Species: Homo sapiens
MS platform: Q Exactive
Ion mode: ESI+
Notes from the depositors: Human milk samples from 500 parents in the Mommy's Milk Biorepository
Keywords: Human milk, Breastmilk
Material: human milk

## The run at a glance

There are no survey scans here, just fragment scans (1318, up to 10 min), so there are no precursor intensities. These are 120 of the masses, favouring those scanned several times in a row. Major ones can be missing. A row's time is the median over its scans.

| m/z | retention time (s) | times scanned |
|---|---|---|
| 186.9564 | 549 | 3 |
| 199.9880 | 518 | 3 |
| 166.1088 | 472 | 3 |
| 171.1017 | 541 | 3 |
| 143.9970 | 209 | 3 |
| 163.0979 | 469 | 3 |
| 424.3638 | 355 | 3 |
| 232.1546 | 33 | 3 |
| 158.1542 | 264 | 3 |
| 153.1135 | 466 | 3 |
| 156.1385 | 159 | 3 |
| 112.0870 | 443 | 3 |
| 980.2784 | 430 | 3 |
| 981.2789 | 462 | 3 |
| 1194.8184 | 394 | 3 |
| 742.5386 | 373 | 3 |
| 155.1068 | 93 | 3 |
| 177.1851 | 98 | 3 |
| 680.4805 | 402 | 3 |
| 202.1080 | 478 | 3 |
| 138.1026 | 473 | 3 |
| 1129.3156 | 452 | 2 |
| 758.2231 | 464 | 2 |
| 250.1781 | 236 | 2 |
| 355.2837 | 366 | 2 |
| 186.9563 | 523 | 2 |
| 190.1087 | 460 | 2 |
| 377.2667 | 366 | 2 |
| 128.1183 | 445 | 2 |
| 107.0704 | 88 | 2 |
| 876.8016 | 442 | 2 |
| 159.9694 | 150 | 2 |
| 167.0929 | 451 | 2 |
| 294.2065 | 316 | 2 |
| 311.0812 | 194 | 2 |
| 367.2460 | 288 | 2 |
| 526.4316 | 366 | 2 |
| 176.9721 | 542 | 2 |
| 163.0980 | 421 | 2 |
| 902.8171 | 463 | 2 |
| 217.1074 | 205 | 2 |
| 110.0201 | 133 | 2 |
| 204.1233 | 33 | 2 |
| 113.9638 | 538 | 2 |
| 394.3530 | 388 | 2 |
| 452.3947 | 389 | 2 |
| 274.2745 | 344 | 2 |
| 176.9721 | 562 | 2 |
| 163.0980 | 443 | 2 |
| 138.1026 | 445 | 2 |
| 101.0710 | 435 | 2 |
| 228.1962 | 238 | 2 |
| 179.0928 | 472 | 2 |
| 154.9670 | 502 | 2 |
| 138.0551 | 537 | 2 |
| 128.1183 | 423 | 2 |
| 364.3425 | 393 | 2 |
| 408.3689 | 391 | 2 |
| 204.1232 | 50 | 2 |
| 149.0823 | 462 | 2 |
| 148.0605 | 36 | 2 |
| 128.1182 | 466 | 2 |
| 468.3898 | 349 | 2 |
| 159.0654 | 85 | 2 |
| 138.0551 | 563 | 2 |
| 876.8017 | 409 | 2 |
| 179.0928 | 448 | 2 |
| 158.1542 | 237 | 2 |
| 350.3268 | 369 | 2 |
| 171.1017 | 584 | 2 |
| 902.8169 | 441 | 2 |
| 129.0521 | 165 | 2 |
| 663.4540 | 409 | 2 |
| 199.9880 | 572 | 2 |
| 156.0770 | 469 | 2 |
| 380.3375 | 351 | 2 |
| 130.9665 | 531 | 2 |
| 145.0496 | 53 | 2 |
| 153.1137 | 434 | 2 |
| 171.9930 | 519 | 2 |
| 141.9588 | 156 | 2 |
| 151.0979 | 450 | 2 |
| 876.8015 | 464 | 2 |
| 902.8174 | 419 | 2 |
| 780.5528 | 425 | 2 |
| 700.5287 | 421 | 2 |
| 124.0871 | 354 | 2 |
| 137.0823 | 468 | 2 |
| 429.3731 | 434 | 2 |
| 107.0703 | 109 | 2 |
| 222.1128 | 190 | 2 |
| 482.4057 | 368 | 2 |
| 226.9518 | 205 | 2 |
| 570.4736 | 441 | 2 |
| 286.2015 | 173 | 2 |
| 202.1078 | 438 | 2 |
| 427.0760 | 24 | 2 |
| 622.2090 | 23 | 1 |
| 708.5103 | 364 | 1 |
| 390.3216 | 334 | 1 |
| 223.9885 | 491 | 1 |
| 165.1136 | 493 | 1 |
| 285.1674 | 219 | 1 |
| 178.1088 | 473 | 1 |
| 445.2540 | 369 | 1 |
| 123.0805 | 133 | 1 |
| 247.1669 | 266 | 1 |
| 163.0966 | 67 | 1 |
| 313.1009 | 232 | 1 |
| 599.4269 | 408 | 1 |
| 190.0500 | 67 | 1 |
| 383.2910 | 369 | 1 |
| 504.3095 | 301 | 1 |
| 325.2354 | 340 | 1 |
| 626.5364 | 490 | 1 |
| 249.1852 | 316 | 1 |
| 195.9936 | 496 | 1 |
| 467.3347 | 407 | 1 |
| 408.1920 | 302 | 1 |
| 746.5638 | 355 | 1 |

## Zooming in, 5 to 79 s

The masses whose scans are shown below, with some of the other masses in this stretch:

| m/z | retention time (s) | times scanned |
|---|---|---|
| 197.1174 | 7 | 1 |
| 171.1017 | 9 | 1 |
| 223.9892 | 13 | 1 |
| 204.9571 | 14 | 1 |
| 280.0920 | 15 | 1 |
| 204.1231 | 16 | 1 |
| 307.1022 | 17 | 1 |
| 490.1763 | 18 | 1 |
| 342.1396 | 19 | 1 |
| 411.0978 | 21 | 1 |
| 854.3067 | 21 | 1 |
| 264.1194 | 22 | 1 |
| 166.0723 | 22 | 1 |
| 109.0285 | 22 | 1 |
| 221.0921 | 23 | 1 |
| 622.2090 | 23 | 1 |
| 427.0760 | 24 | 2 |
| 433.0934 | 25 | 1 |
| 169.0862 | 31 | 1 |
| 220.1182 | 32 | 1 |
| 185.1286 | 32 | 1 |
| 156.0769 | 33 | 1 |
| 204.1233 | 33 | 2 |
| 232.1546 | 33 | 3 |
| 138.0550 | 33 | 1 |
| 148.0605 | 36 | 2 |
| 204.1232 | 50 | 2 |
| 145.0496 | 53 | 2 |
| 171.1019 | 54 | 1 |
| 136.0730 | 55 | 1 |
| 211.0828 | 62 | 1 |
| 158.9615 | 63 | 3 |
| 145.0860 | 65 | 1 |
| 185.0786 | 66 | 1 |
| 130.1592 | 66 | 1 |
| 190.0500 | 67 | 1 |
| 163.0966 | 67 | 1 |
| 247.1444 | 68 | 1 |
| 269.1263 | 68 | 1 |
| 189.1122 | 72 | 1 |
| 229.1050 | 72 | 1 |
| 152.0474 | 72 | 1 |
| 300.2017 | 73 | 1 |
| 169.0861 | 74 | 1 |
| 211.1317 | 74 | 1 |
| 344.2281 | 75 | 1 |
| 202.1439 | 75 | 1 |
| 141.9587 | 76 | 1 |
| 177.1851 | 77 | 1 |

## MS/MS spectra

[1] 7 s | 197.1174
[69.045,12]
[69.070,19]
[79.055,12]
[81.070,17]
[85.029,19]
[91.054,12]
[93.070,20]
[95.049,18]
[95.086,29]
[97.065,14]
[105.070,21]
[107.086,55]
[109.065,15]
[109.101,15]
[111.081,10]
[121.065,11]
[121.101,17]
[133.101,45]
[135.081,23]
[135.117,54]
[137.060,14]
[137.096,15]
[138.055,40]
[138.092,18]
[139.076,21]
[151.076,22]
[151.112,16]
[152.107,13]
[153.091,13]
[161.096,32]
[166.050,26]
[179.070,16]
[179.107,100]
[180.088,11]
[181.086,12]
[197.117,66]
Tentative: Loliolide (C11H16O3, [M+H]+), CC1(C)CC(O)CC2(C)OC(=O)C=C12, or a close isomer.
Annotated peaks:
  79.055: C6H7+
  81.070: C6H9+
  91.054: C7H7+
  93.070: C7H9+
  95.049: C6H7O+
  95.086: C7H11+
  105.070: C8H9+ (loss of C3H8O3)
  107.086: C8H11+ (loss of C3H6O3)
  109.065: C7H9O+ (loss of C4H8O2)
  109.101: C8H13+ (loss of C3H4O3)
  121.065: C8H9O+ (loss of C3H8O2)
  133.101: C10H13+ (loss of CH2O2 + H2O)
  135.081: C9H11O+ (loss of C2H6O2)
  135.117: C10H15+ (loss of CH2O3)
  137.060: C8H9O2+ (loss of C3H8O)
  137.096: C9H13O+ (loss of C2H4O2)
  151.076: C9H11O2+ (loss of C2H6O)
  151.112: C10H15O+ (loss of CH2O2)
  161.096: C11H13O+ (loss of 2 H2O)
  179.107: C11H15O2+ (loss of H2O)
  197.117: C11H17O3+ precursor

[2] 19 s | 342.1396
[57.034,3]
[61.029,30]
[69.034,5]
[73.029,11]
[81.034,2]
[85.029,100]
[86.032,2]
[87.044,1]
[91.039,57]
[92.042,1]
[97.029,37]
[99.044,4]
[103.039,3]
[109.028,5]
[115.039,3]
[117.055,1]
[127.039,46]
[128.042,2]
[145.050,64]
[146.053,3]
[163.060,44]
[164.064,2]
C12H24NO10+; most likely C12H20O10 as [M+NH4]+. No structure assigned.
Annotated peaks:
  61.029: C2H5O2+
  69.034: C4H5O+
  73.029: C3H5O2+
  85.029: C4H5O2+
  91.039: C3H7O3+
  97.029: C5H5O2+
  109.028: C6H5O2+
  127.039: C6H7O3+
  145.050: C6H9O4+
  163.060: C6H11O5+
Structure candidates for C12H20O10 [M+NH4]+, most likely first:
  bis-fructose 2',1:2,1'-dianhydride, OCC1OC2(COC3(CO2)OC(CO)C(O)C3O)C(O)C1O 0.11
  OCC1OC(O)C(O)C(O)C1OC1OC2COC(C2O)C1O 0.10
  OCC1OC2OCC3(OCC(O)C(O)C3O)OC2C(O)C1O 0.10
  OCC1OC2OC3C(OC(CO)C(O)C3O)OC2C(O)C1O 0.10
  OCC1OC2OCC3(OC(CO)C(O)C3O)OC2C(O)C1O 0.09
  not listed 0.50

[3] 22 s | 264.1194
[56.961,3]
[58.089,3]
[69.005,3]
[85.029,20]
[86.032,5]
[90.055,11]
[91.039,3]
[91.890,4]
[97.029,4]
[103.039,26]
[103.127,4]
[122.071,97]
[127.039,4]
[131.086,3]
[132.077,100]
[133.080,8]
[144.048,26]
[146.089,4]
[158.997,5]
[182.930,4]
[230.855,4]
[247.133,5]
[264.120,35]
Ion formula C9H18N3O6+; adduct and structure open. Another ion of the same compound would help confirm this.
Annotated peaks:
  85.029: C4H5O2+
  90.055: C3H8NO2+
  103.039: C4H7O3+
  122.071: C6H8N3+
  127.039: C6H7O3+
  132.077: C4H10N3O2+
  264.120: C9H18N3O6+ precursor

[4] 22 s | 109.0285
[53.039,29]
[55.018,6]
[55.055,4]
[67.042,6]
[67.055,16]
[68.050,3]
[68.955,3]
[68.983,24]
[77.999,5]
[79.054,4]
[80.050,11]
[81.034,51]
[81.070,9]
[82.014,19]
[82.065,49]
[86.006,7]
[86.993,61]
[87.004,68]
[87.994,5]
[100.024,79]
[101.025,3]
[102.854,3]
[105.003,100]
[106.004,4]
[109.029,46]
Ion formula C6H5O2+; adduct and structure open. Much of the strong signal is not assigned to this ion.

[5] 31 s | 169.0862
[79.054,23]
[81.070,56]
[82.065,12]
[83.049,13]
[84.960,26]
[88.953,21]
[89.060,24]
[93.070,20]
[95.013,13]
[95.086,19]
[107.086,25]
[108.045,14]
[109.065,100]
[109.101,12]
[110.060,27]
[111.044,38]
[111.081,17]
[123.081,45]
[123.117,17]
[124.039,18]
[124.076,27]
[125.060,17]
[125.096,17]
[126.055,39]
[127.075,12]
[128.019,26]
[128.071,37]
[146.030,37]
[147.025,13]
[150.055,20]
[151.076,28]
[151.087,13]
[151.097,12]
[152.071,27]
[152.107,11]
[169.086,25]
Ion formula C9H13O3+; adduct and structure open. A better scan would help confirm this.
Annotated peaks:
  79.054: C6H7+ (loss of C3H6O3)
  81.070: C6H9+ (loss of C3H4O3)
  83.049: C5H7O+ (loss of C4H6O2)
  89.060: C4H9O2+ (loss of C5H4O)
  93.070: C7H9+ (loss of C2H4O3)
  95.013: C5H3O2+ (loss of C4H10O)
  95.086: C7H11+ (loss of C2H2O3)
  107.086: C8H11+ (loss of CH2O3)
  109.065: C7H9O+ (loss of C2H4O2)
  111.044: C6H7O2+ (loss of C3H6O)
  111.081: C7H11O+ (loss of C2H2O2)
  123.081: C8H11O+ (loss of CH2O2)
  125.060: C7H9O2+ (loss of C2H4O)
  125.096: C8H13O+ (loss of CO2)
  127.075: C7H11O2+ (loss of C2H2O)
  151.076: C9H11O2+ (loss of H2O)
  169.086: C9H13O3+ precursor
Structure candidates for C9H12O3 [M+H]+, most likely first:
  methylhexahydrophthalic anhydride, CC12CCCCC1C(=O)OC2=O 0.13
  5-methyl-3a,4,5,6,7,7a-hexahydro-2-benzofuran-1,3-dione, CC1CCC2C(=O)OC(=O)C2C1 0.06
  not listed 0.81

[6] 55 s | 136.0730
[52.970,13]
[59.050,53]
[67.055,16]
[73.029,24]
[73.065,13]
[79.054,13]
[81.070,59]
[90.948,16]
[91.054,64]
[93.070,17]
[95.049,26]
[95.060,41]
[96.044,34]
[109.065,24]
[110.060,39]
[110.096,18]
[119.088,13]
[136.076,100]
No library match. Formula: undetermined. Fragments with one fitting formula: 95.060 C5H7N2+, 81.070 C6H9+, 73.065 C4H9O+, 67.055 C5H7+, 59.050 C3H7O+.

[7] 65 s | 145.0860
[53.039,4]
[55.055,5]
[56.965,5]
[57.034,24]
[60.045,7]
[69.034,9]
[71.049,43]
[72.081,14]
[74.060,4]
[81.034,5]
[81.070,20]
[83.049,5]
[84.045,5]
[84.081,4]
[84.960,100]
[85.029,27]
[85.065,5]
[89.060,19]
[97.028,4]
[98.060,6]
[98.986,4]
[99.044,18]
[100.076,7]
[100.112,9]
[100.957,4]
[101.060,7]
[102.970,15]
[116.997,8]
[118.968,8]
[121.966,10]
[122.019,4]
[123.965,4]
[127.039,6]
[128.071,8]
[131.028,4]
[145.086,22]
C7H13O3+; most likely C7H12O3 as [M+H]+. No structure assigned.
Annotated peaks:
  55.055: C4H7+ (loss of C3H6O3)
  57.034: C3H5O+ (loss of C4H8O2)
  69.034: C4H5O+ (loss of C3H8O2)
  71.049: C4H7O+ (loss of C3H6O2)
  81.034: C5H5O+
  81.070: C6H9+ (loss of CH2O2 + H2O)
  83.049: C5H7O+ (loss of C2H6O2)
  85.029: C4H5O2+ (loss of C3H8O)
  85.065: C5H9O+ (loss of C2H4O2)
  89.060: C4H9O2+ (loss of C3H4O)
  97.028: C5H5O2+
  99.044: C5H7O2+ (loss of C2H6O)
  101.060: C5H9O2+ (loss of C2H4O)
  145.086: C7H13O3+ precursor

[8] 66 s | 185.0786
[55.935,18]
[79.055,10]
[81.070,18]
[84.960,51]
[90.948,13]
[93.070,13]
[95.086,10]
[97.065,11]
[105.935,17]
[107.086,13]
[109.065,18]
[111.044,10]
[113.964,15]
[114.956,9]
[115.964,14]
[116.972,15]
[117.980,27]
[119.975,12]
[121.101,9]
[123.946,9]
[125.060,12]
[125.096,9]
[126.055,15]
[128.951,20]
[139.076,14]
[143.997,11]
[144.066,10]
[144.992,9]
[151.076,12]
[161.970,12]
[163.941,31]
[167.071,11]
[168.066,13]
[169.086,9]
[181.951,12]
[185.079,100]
Ion formula C7H14NaO4+; adduct and structure open. Another ion of the same compound would help confirm this. Much of the strong signal is not assigned to this ion.

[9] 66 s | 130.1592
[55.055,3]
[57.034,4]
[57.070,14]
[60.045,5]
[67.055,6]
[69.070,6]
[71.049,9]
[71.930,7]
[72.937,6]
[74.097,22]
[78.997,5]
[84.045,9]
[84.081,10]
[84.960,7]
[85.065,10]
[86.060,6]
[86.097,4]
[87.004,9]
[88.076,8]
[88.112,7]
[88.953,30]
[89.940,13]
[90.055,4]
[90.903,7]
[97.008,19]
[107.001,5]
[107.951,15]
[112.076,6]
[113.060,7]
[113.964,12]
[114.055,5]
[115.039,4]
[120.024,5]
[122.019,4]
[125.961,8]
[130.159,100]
Ion formula C8H20N+; adduct and structure open. A better scan would help confirm this.

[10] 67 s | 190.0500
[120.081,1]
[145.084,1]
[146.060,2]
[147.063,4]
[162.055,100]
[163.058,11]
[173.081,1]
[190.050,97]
[M+H]+ of C10H7NO3, probably Kynurenic acid, O=C(O)c1cc(=O)c2ccccc2[nH]1.
Annotated peaks:
  162.055: C9H8NO2+ (loss of CO)
  190.050: C10H8NO3+ precursor
Structure candidates for C10H7NO3 [M+H]+, most likely first:
  Kynurenic acid, O=C(O)c1cc(=O)c2ccccc2[nH]1 0.78
  not listed 0.22

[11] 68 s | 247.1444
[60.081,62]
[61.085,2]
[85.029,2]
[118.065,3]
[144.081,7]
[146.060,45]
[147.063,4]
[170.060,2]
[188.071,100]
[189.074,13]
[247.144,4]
[M+H]+ of Hypaphorine (C14H18N2O2); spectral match. C(c1c[nH]c2ccccc12)C(C(=O)[O-])[N+](C)(C)C.
Annotated peaks:
  60.081: C3H10N+ protonated trimethylamine
  118.065: C8H8N+ (*c1c[nH]c2ccccc12)
  144.081: C10H10N+
  146.060: C9H8NO+
  170.060: C11H8NO+
  188.071: C11H10NO2+ (loss of C3H9N)
  247.144: C14H19N2O2+ precursor

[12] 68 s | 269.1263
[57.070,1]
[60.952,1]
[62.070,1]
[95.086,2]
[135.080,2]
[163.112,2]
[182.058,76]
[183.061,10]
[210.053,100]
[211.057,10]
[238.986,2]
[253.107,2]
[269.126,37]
Appears at about the same time as scan 11, and the two masses fit one molecule, C14H18N2O2, as [M+H]+ there and [M+Na]+ here. [M+Na]+ of C14H18N2O2, probably Hypaphorine, C[N+](C)(C)C(Cc1c[nH]c2ccccc12)C(=O)O.
Annotated peaks:
  182.058: C10H9NNaO+ (loss of C4H9NO)
  210.053: C11H9NNaO2+ (loss of C3H9N)
  269.126: C14H18N2NaO2+ precursor
Structure candidates, most likely first:
  Hypaphorine, C[N+](C)(C)C(Cc1c[nH]c2ccccc12)C(=O)O as [M+Na]+ 0.81
  3-(1H-indol-3-yl)-2-(propylamino)propanoic acid, CCCNC(Cc1c[nH]c2ccccc12)C(=O)O as [M+Na]+ 0.07
  not listed 0.12

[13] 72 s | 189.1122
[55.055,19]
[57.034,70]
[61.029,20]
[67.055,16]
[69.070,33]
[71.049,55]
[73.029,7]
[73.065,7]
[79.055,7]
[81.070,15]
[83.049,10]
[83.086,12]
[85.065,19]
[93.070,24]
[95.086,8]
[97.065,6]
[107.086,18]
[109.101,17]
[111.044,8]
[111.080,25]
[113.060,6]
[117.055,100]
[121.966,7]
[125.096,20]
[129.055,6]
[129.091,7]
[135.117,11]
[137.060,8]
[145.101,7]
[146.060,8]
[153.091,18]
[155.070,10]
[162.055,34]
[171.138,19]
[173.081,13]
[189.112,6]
C9H17O4+; most likely C9H16O4 as [M+H]+. No structure assigned.
Annotated peaks:
  55.055: C4H7+
  57.034: C3H5O+
  61.029: C2H5O2+
  67.055: C5H7+
  69.070: C5H9+
  71.049: C4H7O+
  73.029: C3H5O2+
  73.065: C4H9O+
  79.055: C6H7+
  81.070: C6H9+
  83.049: C5H7O+
  83.086: C6H11+
  85.065: C5H9O+
  93.070: C7H9+
  95.086: C7H11+ (loss of C2H6O4)
  97.065: C6H9O+ (loss of C3H8O3)
  107.086: C8H11+
  109.101: C8H13+ (loss of CH4O4)
  111.044: C6H7O2+
  111.080: C7H11O+ (loss of C2H6O3)
  113.060: C6H9O2+ (loss of C3H8O2)
  117.055: C5H9O3+ (loss of C4H8O)
  125.096: C8H13O+ (loss of CH2O2 + H2O)
  129.055: C6H9O3+ (loss of C3H8O)
  129.091: C7H13O2+ (loss of C2H4O2)
  137.060: C8H9O2+
  153.091: C9H13O2+ (loss of 2 H2O)
  155.070: C8H11O3+
  173.081: C8H13O4+ (loss of CH4)
  189.112: C9H17O4+ precursor

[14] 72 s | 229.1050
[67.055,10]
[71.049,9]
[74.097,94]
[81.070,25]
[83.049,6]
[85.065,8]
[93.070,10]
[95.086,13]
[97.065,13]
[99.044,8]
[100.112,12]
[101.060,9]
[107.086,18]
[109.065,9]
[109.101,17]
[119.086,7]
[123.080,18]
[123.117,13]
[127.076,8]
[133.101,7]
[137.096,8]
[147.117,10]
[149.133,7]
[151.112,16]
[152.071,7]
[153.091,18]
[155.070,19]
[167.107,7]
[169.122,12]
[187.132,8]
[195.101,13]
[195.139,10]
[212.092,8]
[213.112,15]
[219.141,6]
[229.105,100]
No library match. Formula: undetermined. Fragments with one fitting formula: 155.070 C8H11O3+, 152.071 C8H10NO2+, 119.086 C9H11+, 101.060 C5H9O2+, 93.070 C7H9+, 85.065 C5H9O+, 74.097 C4H12N+, 71.049 C4H7O+, 67.055 C5H7+.

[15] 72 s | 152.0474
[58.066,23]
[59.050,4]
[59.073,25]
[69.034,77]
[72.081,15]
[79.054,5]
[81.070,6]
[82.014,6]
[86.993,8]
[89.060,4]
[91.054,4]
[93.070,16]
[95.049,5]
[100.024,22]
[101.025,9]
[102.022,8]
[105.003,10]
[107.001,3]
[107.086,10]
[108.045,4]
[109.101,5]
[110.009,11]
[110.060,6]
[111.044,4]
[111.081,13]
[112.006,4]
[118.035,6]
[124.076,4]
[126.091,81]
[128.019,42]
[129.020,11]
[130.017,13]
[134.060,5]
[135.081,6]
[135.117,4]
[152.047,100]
Ion formula probably C6H11KNO+. Another ion of the same compound would help confirm this.

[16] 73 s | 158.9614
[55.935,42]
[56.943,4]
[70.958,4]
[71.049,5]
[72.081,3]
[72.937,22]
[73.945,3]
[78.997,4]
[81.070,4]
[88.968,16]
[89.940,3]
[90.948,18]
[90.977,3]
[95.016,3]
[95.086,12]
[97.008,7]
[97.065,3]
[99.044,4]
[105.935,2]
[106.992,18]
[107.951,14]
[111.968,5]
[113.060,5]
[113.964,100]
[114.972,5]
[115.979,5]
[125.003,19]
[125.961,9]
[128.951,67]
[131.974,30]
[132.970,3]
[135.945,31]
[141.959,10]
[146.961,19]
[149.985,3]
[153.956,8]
Reads as salt cluster ion.

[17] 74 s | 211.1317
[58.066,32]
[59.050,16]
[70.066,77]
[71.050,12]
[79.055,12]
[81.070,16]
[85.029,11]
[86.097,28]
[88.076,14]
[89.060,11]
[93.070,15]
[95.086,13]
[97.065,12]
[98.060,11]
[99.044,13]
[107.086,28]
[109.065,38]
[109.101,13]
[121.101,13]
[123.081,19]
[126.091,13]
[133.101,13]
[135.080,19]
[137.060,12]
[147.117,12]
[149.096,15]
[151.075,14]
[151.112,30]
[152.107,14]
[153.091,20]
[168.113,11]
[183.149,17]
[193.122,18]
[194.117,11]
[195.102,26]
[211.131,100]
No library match. Formula: undetermined. Fragments with one fitting formula: 168.113 C8H14N3O+, 153.091 C9H13O2+, 152.107 C9H14NO+, 151.112 C10H15O+, 149.096 C10H13O+, 147.117 C11H15+, 137.060 C8H9O2+, 135.080 C9H11O+, 133.101 C10H13+, 123.081 C8H11O+, 121.101 C9H13+, 109.101 C8H13+, 109.065 C7H9O+, 107.086 C8H11+, 99.044 C5H7O2+, 97.065 C6H9O+, 95.086 C7H11+, 93.070 C7H9+, 89.060 C4H9O2+, 88.076 C4H10NO+, 86.097 C5H12N+, 85.029 C4H5O2+, 81.070 C6H9+, 79.055 C6H7+, 71.050 C4H7O+, 59.050 C3H7O+. Commonly read as 86.097 (leucine or isoleucine immonium), though other structures fit.

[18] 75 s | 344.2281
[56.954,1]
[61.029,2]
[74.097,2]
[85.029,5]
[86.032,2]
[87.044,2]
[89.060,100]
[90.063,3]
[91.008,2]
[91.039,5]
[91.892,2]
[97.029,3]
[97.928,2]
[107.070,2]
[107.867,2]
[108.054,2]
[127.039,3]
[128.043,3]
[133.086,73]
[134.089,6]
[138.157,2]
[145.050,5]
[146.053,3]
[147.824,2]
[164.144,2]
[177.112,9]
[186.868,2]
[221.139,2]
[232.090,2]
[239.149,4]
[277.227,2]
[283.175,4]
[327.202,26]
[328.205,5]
Tentatively heptaethylene glycol, OCCOCCOCCOCCOCCOCCOCCO (C14H30O8, [M+NH4]+). Likely class: Organooxygen compounds.
Annotated peaks:
  85.029: C4H5O2+
  89.060: C4H9O2+
  91.039: C3H7O3+
  133.086: C6H13O3+
  145.050: C6H9O4+
  177.112: C8H17O4+
  283.175: C12H27O7+ (loss of C2H7NO)
  327.202: C14H31O8+ (loss of NH3)
Structure candidates for C14H30O8 [M+NH4]+, most likely first:
  heptaethylene glycol, OCCOCCOCCOCCOCCOCCOCCO 0.60
  not listed 0.40

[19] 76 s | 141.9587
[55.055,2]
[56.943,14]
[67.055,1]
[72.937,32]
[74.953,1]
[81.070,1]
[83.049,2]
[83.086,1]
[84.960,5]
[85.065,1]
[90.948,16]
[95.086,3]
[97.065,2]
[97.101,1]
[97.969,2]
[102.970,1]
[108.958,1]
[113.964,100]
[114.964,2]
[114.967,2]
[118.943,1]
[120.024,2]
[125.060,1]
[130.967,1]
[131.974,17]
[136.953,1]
Reads as inorganic or metal-containing ion.

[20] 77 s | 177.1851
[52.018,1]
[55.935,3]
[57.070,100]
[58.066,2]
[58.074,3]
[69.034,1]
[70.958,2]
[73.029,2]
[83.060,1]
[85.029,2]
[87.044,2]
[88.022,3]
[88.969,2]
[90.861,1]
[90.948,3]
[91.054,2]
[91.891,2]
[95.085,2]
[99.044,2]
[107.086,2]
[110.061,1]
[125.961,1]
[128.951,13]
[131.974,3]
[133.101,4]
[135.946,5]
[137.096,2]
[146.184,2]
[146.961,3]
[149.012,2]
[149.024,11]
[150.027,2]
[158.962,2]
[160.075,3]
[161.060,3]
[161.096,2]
Ion formula probably C10H25O2+.
Annotated peaks:
  57.070: C4H9+

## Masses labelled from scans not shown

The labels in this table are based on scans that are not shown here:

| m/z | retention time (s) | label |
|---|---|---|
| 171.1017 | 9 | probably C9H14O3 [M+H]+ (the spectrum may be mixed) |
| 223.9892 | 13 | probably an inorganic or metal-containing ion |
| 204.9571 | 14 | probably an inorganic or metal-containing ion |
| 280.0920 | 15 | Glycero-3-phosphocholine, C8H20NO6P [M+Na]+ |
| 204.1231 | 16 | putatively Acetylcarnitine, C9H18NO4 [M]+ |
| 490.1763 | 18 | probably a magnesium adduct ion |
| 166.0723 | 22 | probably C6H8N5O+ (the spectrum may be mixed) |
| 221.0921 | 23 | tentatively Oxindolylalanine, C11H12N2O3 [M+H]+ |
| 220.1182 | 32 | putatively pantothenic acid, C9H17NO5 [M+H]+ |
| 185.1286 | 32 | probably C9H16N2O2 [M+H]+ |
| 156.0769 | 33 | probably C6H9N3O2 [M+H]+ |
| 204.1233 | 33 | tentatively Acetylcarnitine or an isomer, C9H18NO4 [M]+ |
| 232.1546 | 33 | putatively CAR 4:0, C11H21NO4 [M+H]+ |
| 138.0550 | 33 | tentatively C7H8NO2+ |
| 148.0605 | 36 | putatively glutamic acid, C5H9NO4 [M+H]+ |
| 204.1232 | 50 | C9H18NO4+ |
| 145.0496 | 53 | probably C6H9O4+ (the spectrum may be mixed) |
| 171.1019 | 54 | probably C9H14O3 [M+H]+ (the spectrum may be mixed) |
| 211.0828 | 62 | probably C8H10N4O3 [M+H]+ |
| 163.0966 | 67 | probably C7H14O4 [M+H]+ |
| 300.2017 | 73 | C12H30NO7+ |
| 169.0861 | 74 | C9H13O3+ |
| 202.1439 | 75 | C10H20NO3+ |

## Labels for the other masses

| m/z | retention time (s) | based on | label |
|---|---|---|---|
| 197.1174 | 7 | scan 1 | tentatively Loliolide or an isomer, C11H16O3 [M+H]+ |
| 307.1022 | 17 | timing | probably [M+H-H2O]+ of the molecule that gives 342.1396 (C12H20O10) |
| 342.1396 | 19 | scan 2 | probably C12H20O10 [M+NH4]+ |
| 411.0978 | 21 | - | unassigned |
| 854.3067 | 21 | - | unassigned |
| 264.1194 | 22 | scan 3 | probably C9H18N3O6+ |
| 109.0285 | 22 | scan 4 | probably C6H5O2+ (the spectrum may be mixed) |
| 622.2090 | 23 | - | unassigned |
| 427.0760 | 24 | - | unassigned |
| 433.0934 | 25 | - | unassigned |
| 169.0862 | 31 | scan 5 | probably C9H13O3+ |
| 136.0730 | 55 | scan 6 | unassigned |
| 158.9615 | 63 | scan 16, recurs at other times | probably a salt cluster ion (perhaps background, or a peak's tail) |
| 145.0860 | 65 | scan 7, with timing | probably [M+H-H2O]+ of the molecule that gives 163.0966 (C7H14O4) |
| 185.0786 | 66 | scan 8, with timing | probably [M+Na]+ of the molecule that gives 163.0966 (C7H14O4) |
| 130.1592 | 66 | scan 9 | probably C8H20N+ |
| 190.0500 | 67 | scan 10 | likely Kynurenic acid, C10H7NO3 [M+H]+ |
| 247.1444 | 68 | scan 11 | putatively Hypaphorine, C14H18N2O2 [M+H]+ |
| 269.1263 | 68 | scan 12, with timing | probably [M+Na]+ of the molecule that gives 247.1444 (putatively Hypaphorine) |
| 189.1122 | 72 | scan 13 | probably C9H16O4 [M+H]+ |
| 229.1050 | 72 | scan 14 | unassigned |
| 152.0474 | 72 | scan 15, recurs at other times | tentatively C6H11KNO+ (perhaps background, or a peak's tail) |
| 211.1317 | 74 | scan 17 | unassigned |
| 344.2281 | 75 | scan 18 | tentatively heptaethylene glycol, C14H30O8 [M+NH4]+, usually a lab contaminant |
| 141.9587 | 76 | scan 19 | probably an inorganic or metal-containing ion |
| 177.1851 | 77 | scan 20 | tentatively C10H25O2+ |

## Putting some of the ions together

- At 19 s, 2 masses probably come from one molecule, C12H20O10: 342.1396 [M+NH4]+ and 307.1022 [M+H-H2O]+.
- At 67 s, 3 masses probably come from one molecule, C7H14O4: 163.0966 [M+H]+, 185.0786 [M+Na]+ and 145.0860 [M+H-H2O]+.
- At 68 s, 2 masses probably come from one molecule, putatively Hypaphorine (C14H18N2O2): 247.1444 [M+H]+ and 269.1263 [M+Na]+.